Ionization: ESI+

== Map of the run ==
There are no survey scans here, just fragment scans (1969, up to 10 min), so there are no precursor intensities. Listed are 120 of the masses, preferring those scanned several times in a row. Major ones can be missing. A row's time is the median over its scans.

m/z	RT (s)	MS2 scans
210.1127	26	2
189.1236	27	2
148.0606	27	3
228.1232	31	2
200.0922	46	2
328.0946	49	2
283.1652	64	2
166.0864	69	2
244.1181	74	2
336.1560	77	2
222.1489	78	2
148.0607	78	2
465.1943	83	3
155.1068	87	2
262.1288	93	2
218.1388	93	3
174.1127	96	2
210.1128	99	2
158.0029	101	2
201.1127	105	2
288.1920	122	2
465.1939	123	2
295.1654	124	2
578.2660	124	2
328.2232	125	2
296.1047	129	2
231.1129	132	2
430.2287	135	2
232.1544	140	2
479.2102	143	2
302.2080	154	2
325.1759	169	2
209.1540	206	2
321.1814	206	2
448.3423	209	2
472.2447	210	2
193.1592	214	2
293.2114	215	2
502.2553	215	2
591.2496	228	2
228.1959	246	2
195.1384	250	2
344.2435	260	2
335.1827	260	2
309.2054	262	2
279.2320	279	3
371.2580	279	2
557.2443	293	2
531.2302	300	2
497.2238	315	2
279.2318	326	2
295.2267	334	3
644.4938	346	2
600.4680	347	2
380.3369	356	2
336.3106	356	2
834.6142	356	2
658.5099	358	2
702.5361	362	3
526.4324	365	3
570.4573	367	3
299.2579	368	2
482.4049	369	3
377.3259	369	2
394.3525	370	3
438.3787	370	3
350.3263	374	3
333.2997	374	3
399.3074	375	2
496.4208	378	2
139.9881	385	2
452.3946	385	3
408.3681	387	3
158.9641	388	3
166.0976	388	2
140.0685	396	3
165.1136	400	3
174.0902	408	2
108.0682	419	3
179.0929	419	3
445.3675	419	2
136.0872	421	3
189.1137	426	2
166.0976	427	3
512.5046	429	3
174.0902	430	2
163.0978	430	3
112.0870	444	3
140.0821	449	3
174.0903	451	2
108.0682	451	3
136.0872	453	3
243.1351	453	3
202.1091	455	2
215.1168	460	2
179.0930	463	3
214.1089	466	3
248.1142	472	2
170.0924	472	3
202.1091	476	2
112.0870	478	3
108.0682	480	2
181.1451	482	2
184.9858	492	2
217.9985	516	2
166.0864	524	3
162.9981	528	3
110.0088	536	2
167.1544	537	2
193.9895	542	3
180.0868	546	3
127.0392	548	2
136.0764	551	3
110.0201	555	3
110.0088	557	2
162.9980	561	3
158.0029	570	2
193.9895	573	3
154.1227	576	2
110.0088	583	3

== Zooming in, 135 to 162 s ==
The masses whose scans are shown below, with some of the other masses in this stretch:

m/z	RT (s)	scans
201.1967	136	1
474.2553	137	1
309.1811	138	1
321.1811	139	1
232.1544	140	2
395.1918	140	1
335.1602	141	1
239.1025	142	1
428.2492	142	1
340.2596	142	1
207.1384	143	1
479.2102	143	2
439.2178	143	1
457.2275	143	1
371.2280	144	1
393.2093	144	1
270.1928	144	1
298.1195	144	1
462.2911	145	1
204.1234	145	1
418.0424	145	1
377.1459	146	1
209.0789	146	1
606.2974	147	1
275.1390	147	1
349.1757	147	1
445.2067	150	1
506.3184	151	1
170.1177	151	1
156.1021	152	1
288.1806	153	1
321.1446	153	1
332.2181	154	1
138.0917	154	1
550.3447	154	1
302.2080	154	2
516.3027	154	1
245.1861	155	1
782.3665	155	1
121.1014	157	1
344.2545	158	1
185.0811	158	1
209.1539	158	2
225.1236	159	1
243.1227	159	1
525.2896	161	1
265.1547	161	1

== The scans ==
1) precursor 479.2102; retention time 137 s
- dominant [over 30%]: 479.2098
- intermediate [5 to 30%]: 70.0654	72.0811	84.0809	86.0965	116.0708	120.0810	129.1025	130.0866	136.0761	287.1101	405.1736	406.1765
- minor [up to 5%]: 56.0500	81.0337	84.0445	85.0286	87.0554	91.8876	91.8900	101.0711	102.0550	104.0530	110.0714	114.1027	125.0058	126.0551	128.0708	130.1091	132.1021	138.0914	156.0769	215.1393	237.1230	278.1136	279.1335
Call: By mass alone: 156.0769 C6H10N3O2+, 138.0914 C8H12NO+, 136.0761 C8H10NO+, 132.1021 C6H14NO2+, 130.0866 C6H12NO2+, 129.1025 C6H13N2O+, 128.0708 C6H10NO2+, 126.0551 C6H8NO2+, 120.0810 C8H10N+, 116.0708 C5H10NO2+, 114.1027 C5H12N3+, 110.0714 C5H8N3+, 102.0550 C4H8NO2+, 101.0711 C4H9N2O+, 87.0554 C3H7N2O+, 86.0965 C5H12N+, 85.0286 C4H5O2+, 84.0809 C5H10N+, 84.0445 C4H6NO+, 81.0337 C5H5O+, 72.0811 C4H10N+, 70.0654 C4H8N+, 56.0500 C3H6N+. No confident formula. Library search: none.

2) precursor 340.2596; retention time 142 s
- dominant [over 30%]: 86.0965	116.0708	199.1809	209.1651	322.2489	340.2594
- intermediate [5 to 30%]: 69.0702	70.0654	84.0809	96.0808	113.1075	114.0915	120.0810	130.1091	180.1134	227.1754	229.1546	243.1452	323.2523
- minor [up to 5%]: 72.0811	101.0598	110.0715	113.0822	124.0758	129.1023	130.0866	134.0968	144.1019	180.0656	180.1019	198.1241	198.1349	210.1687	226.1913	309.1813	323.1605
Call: Best ion formula, uncertain: C18H34N3O3+. (p = 0.87).
Structure candidates for C18H33N3O3 [M+H]+, most likely first:
- O=C1CCCCCNC(=O)CCCCCNC(=O)CCCCCN1, p=38%
- other, p=62%
Annotated peaks:
- 69.0702 C5H9+
- 70.0654 C4H8N+
- 84.0809 C5H10N+
- 86.0965 C5H12N+
- 96.0808 C6H10N+
- 113.1075 C6H13N2+
- 114.0915 C6H12NO+
- 116.0708 C5H10NO2+
- 120.0810 C8H10N+
- 180.1134 C9H14N3O+
- 199.1809 C11H23N2O+
- 209.1651 C12H21N2O+
- 227.1754 C12H23N2O2+
- 229.1546 C11H21N2O3+
- 322.2489 C18H32N3O2+
- 340.2594 C18H34N3O3+ precursor

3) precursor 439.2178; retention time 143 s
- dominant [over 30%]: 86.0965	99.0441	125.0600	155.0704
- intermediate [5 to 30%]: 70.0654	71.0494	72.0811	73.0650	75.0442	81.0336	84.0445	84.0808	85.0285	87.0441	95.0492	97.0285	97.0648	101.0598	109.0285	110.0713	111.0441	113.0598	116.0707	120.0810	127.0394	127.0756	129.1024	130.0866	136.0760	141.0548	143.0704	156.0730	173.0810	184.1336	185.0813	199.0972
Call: By mass alone: 173.0810 C8H13O4+, 155.0704 C8H11O3+, 143.0704 C7H11O3+, 141.0548 C7H9O3+, 136.0760 C8H10NO+, 130.0866 C6H12NO2+, 129.1024 C6H13N2O+, 127.0756 C7H11O2+, 127.0394 C6H7O3+, 125.0600 C7H9O2+, 120.0810 C8H10N+, 116.0707 C5H10NO2+, 113.0598 C6H9O2+, 111.0441 C6H7O2+, 110.0713 C5H8N3+, 109.0285 C6H5O2+, 101.0598 C5H9O2+, 99.0441 C5H7O2+, 97.0648 C6H9O+, 97.0285 C5H5O2+, 95.0492 C6H7O+, 87.0441 C4H7O2+, 86.0965 C5H12N+, 85.0285 C4H5O2+, 84.0808 C5H10N+, 84.0445 C4H6NO+, 81.0336 C5H5O+, 75.0442 C3H7O2+, 73.0650 C4H9O+, 72.0811 C4H10N+, 71.0494 C4H7O+, 70.0654 C4H8N+. No confident formula. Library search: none.

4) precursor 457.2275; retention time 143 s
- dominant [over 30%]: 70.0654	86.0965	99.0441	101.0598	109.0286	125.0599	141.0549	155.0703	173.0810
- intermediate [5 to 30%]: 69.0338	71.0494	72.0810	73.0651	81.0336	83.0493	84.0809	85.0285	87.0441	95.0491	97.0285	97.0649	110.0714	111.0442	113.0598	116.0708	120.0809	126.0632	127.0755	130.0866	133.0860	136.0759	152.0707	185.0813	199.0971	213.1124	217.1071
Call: By mass alone: 173.0810 C8H13O4+, 155.0703 C8H11O3+, 152.0707 C8H10NO2+, 141.0549 C7H9O3+, 136.0759 C8H10NO+, 133.0860 C6H13O3+, 130.0866 C6H12NO2+, 127.0755 C7H11O2+, 125.0599 C7H9O2+, 120.0809 C8H10N+, 116.0708 C5H10NO2+, 113.0598 C6H9O2+, 111.0442 C6H7O2+, 110.0714 C5H8N3+, 109.0286 C6H5O2+, 101.0598 C5H9O2+, 99.0441 C5H7O2+, 97.0649 C6H9O+, 97.0285 C5H5O2+, 95.0491 C6H7O+, 87.0441 C4H7O2+, 86.0965 C5H12N+, 85.0285 C4H5O2+, 84.0809 C5H10N+, 83.0493 C5H7O+, 81.0336 C5H5O+, 73.0651 C4H9O+, 72.0810 C4H10N+, 71.0494 C4H7O+, 70.0654 C4H8N+, 69.0338 C4H5O+. No confident formula. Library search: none.

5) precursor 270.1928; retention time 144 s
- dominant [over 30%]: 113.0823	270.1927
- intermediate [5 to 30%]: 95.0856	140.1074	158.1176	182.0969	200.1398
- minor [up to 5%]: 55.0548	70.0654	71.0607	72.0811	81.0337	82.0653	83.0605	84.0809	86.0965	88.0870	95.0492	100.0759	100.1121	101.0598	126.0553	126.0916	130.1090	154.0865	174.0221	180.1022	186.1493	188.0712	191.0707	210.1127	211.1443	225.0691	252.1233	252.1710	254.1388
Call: By mass alone: 113.0823 C4H9N4+, 100.1121 C6H14N+, 95.0856 C7H11+, 88.0870 C3H10N3+, 86.0965 C5H12N+, 84.0809 C5H10N+, 82.0653 C5H8N+, 72.0811 C4H10N+, 70.0654 C4H8N+, 55.0548 C4H7+. Ranked ion formulas (unconfirmed): C12H24N5O2+, score 0.27. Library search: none.

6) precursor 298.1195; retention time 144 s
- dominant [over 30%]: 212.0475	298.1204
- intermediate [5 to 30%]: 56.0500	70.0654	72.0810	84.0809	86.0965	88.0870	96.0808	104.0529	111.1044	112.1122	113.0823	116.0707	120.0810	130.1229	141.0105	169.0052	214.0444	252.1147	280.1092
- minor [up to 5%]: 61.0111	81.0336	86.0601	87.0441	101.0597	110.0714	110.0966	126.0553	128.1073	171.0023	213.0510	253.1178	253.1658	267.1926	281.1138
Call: Best ion formula, uncertain: C15H21ClNO3+. This scan alone may not settle the call. (p = 0.56).
Annotated peaks:
- 56.0500 C3H6N+
- 70.0654 C4H8N+
- 72.0810 C4H10N+
- 81.0336 C5H5O+
- 84.0809 C5H10N+
- 86.0601 C4H8NO+
- 86.0965 C5H12N+
- 87.0441 C4H7O2+
- 96.0808 C6H10N+
- 101.0597 C5H9O2+
- 110.0966 C7H12N+
- 112.1122 C7H14N+
- 116.0707 C5H10NO2+
- 120.0810 C8H10N+
- 126.0553 C6H8NO2+
- 128.1073 C7H14NO+
- 130.1229 C7H16NO+
- 141.0105 C7H6ClO+
- 169.0052 C8H6ClO2+
- 212.0475 C10H11ClNO2+
- 252.1147 C14H19ClNO+
- 280.1092 C15H19ClNO2+
- 298.1204 C15H21ClNO3+ precursor

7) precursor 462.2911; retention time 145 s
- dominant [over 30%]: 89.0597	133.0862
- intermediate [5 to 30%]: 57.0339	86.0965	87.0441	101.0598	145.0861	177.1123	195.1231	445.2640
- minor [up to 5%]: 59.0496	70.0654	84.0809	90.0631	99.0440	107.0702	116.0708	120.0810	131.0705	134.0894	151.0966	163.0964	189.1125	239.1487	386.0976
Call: Ion formula C19H44NO11+; adduct and structure open. (p = 0.99). Likely class: Glycerolipids.
Annotated peaks:
- 57.0339 C3H5O+
- 87.0441 C4H7O2+
- 89.0597 C4H9O2+
- 101.0598 C5H9O2+
- 133.0862 C6H13O3+
- 145.0861 C7H13O3+
- 177.1123 C8H17O4+
- 195.1231 C8H19O5+
- 445.2640 C19H41O11+

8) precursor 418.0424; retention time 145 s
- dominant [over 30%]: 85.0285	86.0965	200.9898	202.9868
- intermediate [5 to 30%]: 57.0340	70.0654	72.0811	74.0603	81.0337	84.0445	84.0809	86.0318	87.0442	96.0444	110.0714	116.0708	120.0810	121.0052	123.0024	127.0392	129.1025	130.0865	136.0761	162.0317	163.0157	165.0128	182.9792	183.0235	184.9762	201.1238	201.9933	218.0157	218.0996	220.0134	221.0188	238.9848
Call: By mass alone: 136.0761 C8H10NO+, 130.0865 C6H12NO2+, 129.1025 C6H13N2O+, 127.0392 C6H7O3+, 120.0810 C8H10N+, 116.0708 C5H10NO2+, 110.0714 C5H8N3+, 96.0444 C5H6NO+, 87.0442 C4H7O2+, 86.0965 C5H12N+, 85.0285 C4H5O2+, 84.0809 C5H10N+, 84.0445 C4H6NO+, 81.0337 C5H5O+, 74.0603 C3H8NO+, 72.0811 C4H10N+, 70.0654 C4H8N+, 57.0340 C3H5O+. No confident formula. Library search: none.

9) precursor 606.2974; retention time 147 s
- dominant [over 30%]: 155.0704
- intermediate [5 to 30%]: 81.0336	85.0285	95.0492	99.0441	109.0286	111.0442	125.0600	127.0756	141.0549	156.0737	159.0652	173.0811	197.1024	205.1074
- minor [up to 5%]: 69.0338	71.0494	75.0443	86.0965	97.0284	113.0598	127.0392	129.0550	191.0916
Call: C24H48NO16+; most likely C24H44O16 as [M+NH4]+. No structure assigned. (p = 0.94). Likely class: Organooxygen compounds.
Structure candidates for C24H44O16 [M+NH4]+, most likely first:
- COCC1OC(OC2C(COC)OC(OC3C(COC)OC(O)C(OC)C3O)C(OC)C2O)C(OC)C(O)C1O, p=44%
- COC1C(O)OC(CO)C(OC2OC(CO)C(OC3OC(CO)C(O)C(OC)C3OC)C(OC)C2OC)C1OC, p=8%
- COCC1OC(OC2C(COC)OC(OC3C(COC)OC(O)C(O)C3OC)C(O)C2OC)C(O)C(OC)C1O, p=6%
- other, p=42%
Annotated peaks:
- 81.0336 C5H5O+
- 85.0285 C4H5O2+
- 95.0492 C6H7O+
- 99.0441 C5H7O2+
- 109.0286 C6H5O2+
- 111.0442 C6H7O2+
- 113.0598 C6H9O2+
- 125.0600 C7H9O2+
- 127.0756 C7H11O2+
- 141.0549 C7H9O3+
- 155.0704 C8H11O3+
- 159.0652 C7H11O4+
- 173.0811 C8H13O4+
- 197.1024 C7H17O6+
- 205.1074 C9H17O5+

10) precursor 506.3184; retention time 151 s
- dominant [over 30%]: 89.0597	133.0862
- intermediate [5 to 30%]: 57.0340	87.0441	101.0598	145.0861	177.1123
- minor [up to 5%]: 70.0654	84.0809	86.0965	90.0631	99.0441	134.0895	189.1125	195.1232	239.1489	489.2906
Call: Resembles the [M+NH4]+ spectrum of undecaethylene glycol (OCCOCCOCCOCCOCCOCCOCCOCCOCCOCCOCCO, m/z 520.3328); the precursor differs by -CH2. Ion C21H48NO12+, neutral C21H44O12. Reads as one CH2 fewer (demethylated form or lower homolog). The link is tentative.
Annotated peaks:
- 87.0441 C4H7O2+
- 89.0597 C4H9O2+
- 133.0862 C6H13O3+
- 177.1123 C8H17O4+
- 489.2906 C21H45O12+

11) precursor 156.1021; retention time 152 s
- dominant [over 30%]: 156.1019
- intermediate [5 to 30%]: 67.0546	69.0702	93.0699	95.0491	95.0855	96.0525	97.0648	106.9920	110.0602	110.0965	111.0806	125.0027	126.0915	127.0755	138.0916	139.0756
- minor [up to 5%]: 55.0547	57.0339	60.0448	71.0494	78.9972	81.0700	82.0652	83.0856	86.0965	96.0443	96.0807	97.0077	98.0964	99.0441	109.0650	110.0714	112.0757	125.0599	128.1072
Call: Ion formula C8H14NO2+; adduct and structure open. (p = 1.00).
Annotated peaks:
- 55.0547 C4H7+
- 57.0339 C3H5O+
- 60.0448 C2H6NO+
- 67.0546 C5H7+
- 69.0702 C5H9+
- 71.0494 C4H7O+
- 81.0700 C6H9+
- 82.0652 C5H8N+
- 83.0856 C6H11+
- 86.0965 C5H12N+
- 93.0699 C7H9+
- 95.0491 C6H7O+
- 95.0855 C7H11+
- 96.0443 C5H6NO+
- 96.0807 C6H10N+
- 97.0648 C6H9O+
- 98.0964 C6H12N+
- 99.0441 C5H7O2+
- 109.0650 C7H9O+
- 110.0602 C6H8NO+
- 110.0965 C7H12N+
- 111.0806 C7H11O+
- 112.0757 C6H10NO+
- 125.0599 C7H9O2+
- 126.0915 C7H12NO+
- 127.0755 C7H11O2+
- 128.1072 C7H14NO+
- 138.0916 C8H12NO+
- 139.0756 C8H11O2+
- 156.1019 C8H14NO2+ precursor

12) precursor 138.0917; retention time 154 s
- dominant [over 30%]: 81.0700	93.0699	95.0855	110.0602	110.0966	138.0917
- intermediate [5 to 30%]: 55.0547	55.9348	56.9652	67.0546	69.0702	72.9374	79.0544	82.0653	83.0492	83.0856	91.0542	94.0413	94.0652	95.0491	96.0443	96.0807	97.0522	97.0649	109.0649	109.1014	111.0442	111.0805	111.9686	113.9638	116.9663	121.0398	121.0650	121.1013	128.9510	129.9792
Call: Best ion formula, uncertain: C8H12NO+. (p = 0.85).
Annotated peaks:
- 55.0547 C4H7+
- 67.0546 C5H7+
- 69.0702 C5H9+
- 79.0544 C6H7+
- 81.0700 C6H9+
- 82.0653 C5H8N+
- 83.0492 C5H7O+
- 83.0856 C6H11+
- 91.0542 C7H7+
- 93.0699 C7H9+
- 94.0413 C6H6O+•
- 94.0652 C6H8N+
- 95.0491 C6H7O+
- 95.0855 C7H11+
- 96.0443 C5H6NO+
- 96.0807 C6H10N+
- 97.0649 C6H9O+
- 109.0649 C7H9O+
- 110.0602 C6H8NO+
- 110.0966 C7H12N+
- 111.0805 C7H11O+
- 121.0650 C8H9O+
- 138.0917 C8H12NO+ precursor

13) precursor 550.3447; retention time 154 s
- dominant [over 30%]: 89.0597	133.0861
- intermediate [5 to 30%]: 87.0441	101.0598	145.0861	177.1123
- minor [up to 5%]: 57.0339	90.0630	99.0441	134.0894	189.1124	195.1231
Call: [M+NH4]+ of C23H48O13; a weak lead is OCCOCCOCCOCC(COCCOCCO)(COCCOCCO)COCCOCCO or something close to it. (p = 0.52).
Annotated peaks:
- 57.0339 C3H5O+
- 87.0441 C4H7O2+
- 89.0597 C4H9O2+
- 101.0598 C5H9O2+
- 133.0861 C6H13O3+
- 145.0861 C7H13O3+
- 177.1123 C8H17O4+

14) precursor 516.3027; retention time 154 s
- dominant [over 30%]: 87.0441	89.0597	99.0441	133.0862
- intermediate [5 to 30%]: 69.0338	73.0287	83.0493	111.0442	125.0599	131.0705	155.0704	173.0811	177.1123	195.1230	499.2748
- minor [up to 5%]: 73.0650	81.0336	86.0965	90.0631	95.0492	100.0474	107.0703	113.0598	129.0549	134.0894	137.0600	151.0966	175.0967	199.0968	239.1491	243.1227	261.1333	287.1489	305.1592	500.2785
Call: Best ion formula, uncertain: C22H46NO12+. (p = 0.69).
Structure candidates for C22H42O12 [M+NH4]+, most likely first:
- OCCOCCOCCOCCOC1COC2C(OCCOCCOCCOCCO)COC12, p=28%
- O=C(CCCCC(=O)OCCOCCOCCOCCO)OCCOCCOCCOCCO, p=6%
- OCCOCCOCCOCCOCCOC1COC2C(OCCOCCOCCO)COC12 (in silico), p=3%
- other, p=63%
Annotated peaks:
- 69.0338 C4H5O+
- 73.0287 C3H5O2+
- 83.0493 C5H7O+
- 87.0441 C4H7O2+
- 89.0597 C4H9O2+
- 95.0492 C6H7O+
- 99.0441 C5H7O2+
- 111.0442 C6H7O2+
- 125.0599 C7H9O2+
- 129.0549 C6H9O3+
- 131.0705 C6H11O3+
- 133.0862 C6H13O3+
- 137.0600 C8H9O2+
- 151.0966 C6H15O4+
- 155.0704 C8H11O3+
- 173.0811 C8H13O4+
- 177.1123 C8H17O4+
- 195.1230 C8H19O5+
- 499.2748 C22H43O12+

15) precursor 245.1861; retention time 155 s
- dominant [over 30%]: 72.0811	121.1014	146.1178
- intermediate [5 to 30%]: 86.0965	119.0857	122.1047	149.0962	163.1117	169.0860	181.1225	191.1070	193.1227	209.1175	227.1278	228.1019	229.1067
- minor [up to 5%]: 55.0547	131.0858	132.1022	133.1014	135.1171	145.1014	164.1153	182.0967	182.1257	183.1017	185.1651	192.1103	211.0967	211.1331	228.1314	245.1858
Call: C12H25N2O3+; most likely C12H24N2O3 as [M+H]+. No structure assigned. (p = 0.75). Likely class: Carboxylic acids and derivatives. This scan alone may not settle the call.
Annotated peaks:
- 72.0811 C4H10N+
- 86.0965 C5H12N+
- 119.0857 C9H11+
- 121.1014 C9H13+
- 146.1178 C7H16NO2+
- 149.0962 C10H13O+
- 163.1117 C11H15O+
- 181.1225 C11H17O2+
- 245.1858 C12H25N2O3+ precursor

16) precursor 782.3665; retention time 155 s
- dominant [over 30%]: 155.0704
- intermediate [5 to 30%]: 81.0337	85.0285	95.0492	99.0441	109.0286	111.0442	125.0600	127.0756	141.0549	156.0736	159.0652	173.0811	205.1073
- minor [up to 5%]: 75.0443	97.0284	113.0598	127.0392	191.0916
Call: By mass alone: 173.0811 C8H13O4+, 159.0652 C7H11O4+, 155.0704 C8H11O3+, 141.0549 C7H9O3+, 127.0756 C7H11O2+, 125.0600 C7H9O2+, 111.0442 C6H7O2+, 109.0286 C6H5O2+, 99.0441 C5H7O2+, 95.0492 C6H7O+, 85.0285 C4H5O2+, 81.0337 C5H5O+. No confident formula. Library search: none.

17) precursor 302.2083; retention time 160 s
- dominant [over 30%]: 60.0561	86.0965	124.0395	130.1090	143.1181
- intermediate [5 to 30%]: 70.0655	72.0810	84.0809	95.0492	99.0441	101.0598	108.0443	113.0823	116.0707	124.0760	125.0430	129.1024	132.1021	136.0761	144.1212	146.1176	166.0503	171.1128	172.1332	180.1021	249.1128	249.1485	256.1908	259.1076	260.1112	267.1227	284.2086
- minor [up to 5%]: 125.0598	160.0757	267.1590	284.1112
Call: C14H28N3O4+; most likely C14H27N3O4 as [M+H]+. No structure assigned. This scan alone may not settle the call. (p = 0.73).
Annotated peaks:
- 70.0655 C4H8N+
- 72.0810 C4H10N+
- 84.0809 C5H10N+
- 86.0965 C5H12N+
- 95.0492 C6H7O+
- 99.0441 C5H7O2+
- 101.0598 C5H9O2+
- 108.0443 C6H6NO+
- 116.0707 C5H10NO2+
- 124.0395 C6H6NO2+
- 124.0760 C7H10NO+
- 125.0598 C7H9O2+
- 129.1024 C6H13N2O+
- 132.1021 C6H14NO2+
- 136.0761 C8H10NO+
- 143.1181 C7H15N2O+
- 146.1176 C7H16NO2+
- 160.0757 C10H10NO+
- 166.0503 C8H8NO3+
- 171.1128 C8H15N2O2+
- 172.1332 C9H18NO2+

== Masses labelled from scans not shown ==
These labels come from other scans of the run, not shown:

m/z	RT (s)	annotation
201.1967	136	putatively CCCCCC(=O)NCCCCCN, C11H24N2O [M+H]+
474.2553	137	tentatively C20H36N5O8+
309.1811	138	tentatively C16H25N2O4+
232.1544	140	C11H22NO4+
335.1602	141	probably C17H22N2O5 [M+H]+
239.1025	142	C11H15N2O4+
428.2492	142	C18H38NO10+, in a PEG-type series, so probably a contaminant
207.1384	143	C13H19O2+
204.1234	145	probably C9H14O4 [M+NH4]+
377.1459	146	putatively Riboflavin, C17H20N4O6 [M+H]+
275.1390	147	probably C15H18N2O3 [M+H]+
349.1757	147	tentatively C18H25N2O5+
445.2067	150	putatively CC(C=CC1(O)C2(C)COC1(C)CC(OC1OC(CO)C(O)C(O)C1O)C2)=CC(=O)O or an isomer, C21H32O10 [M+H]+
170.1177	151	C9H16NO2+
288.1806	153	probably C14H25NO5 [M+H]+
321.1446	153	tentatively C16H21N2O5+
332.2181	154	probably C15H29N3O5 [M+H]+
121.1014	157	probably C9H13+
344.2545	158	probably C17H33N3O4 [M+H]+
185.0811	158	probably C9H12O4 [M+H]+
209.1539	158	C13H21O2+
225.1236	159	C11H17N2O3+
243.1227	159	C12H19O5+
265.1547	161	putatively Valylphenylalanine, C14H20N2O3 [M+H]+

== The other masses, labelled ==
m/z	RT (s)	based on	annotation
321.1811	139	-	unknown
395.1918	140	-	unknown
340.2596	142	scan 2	tentatively C18H34N3O3+
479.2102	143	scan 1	unknown
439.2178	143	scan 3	unknown
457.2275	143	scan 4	unknown
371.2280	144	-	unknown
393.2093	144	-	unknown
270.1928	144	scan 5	unknown
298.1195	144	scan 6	tentatively C15H21ClNO3+
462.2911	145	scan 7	C19H44NO11+, in a PEG-type series, so probably a contaminant
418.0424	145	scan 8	unknown
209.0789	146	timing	probably [M+Na]+ of the molecule that gives 204.1234 (C9H14O4)
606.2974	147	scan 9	probably C24H44O16 [M+NH4]+
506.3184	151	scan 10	probably C21H44O12 [M+NH4]+, in a PEG-type series, so probably a contaminant
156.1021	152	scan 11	C8H14NO2+
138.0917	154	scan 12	tentatively C8H12NO+
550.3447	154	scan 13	tentatively OCCOCCOCCOCC(COCCOCCO)(COCCOCCO)COCCOCCO or an isomer, C23H48O13 [M+NH4]+, usually a lab contaminant
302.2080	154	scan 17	probably C14H27N3O4 [M+H]+
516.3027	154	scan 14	tentatively C22H46NO12+, in a PEG-type series, so probably a contaminant
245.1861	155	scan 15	probably C12H24N2O3 [M+H]+
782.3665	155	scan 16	unknown
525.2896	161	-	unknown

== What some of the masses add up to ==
- At 145 s, 2 masses probably come from one molecule, C9H14O4: 204.1234 [M+NH4]+ and 209.0789 [M+Na]+.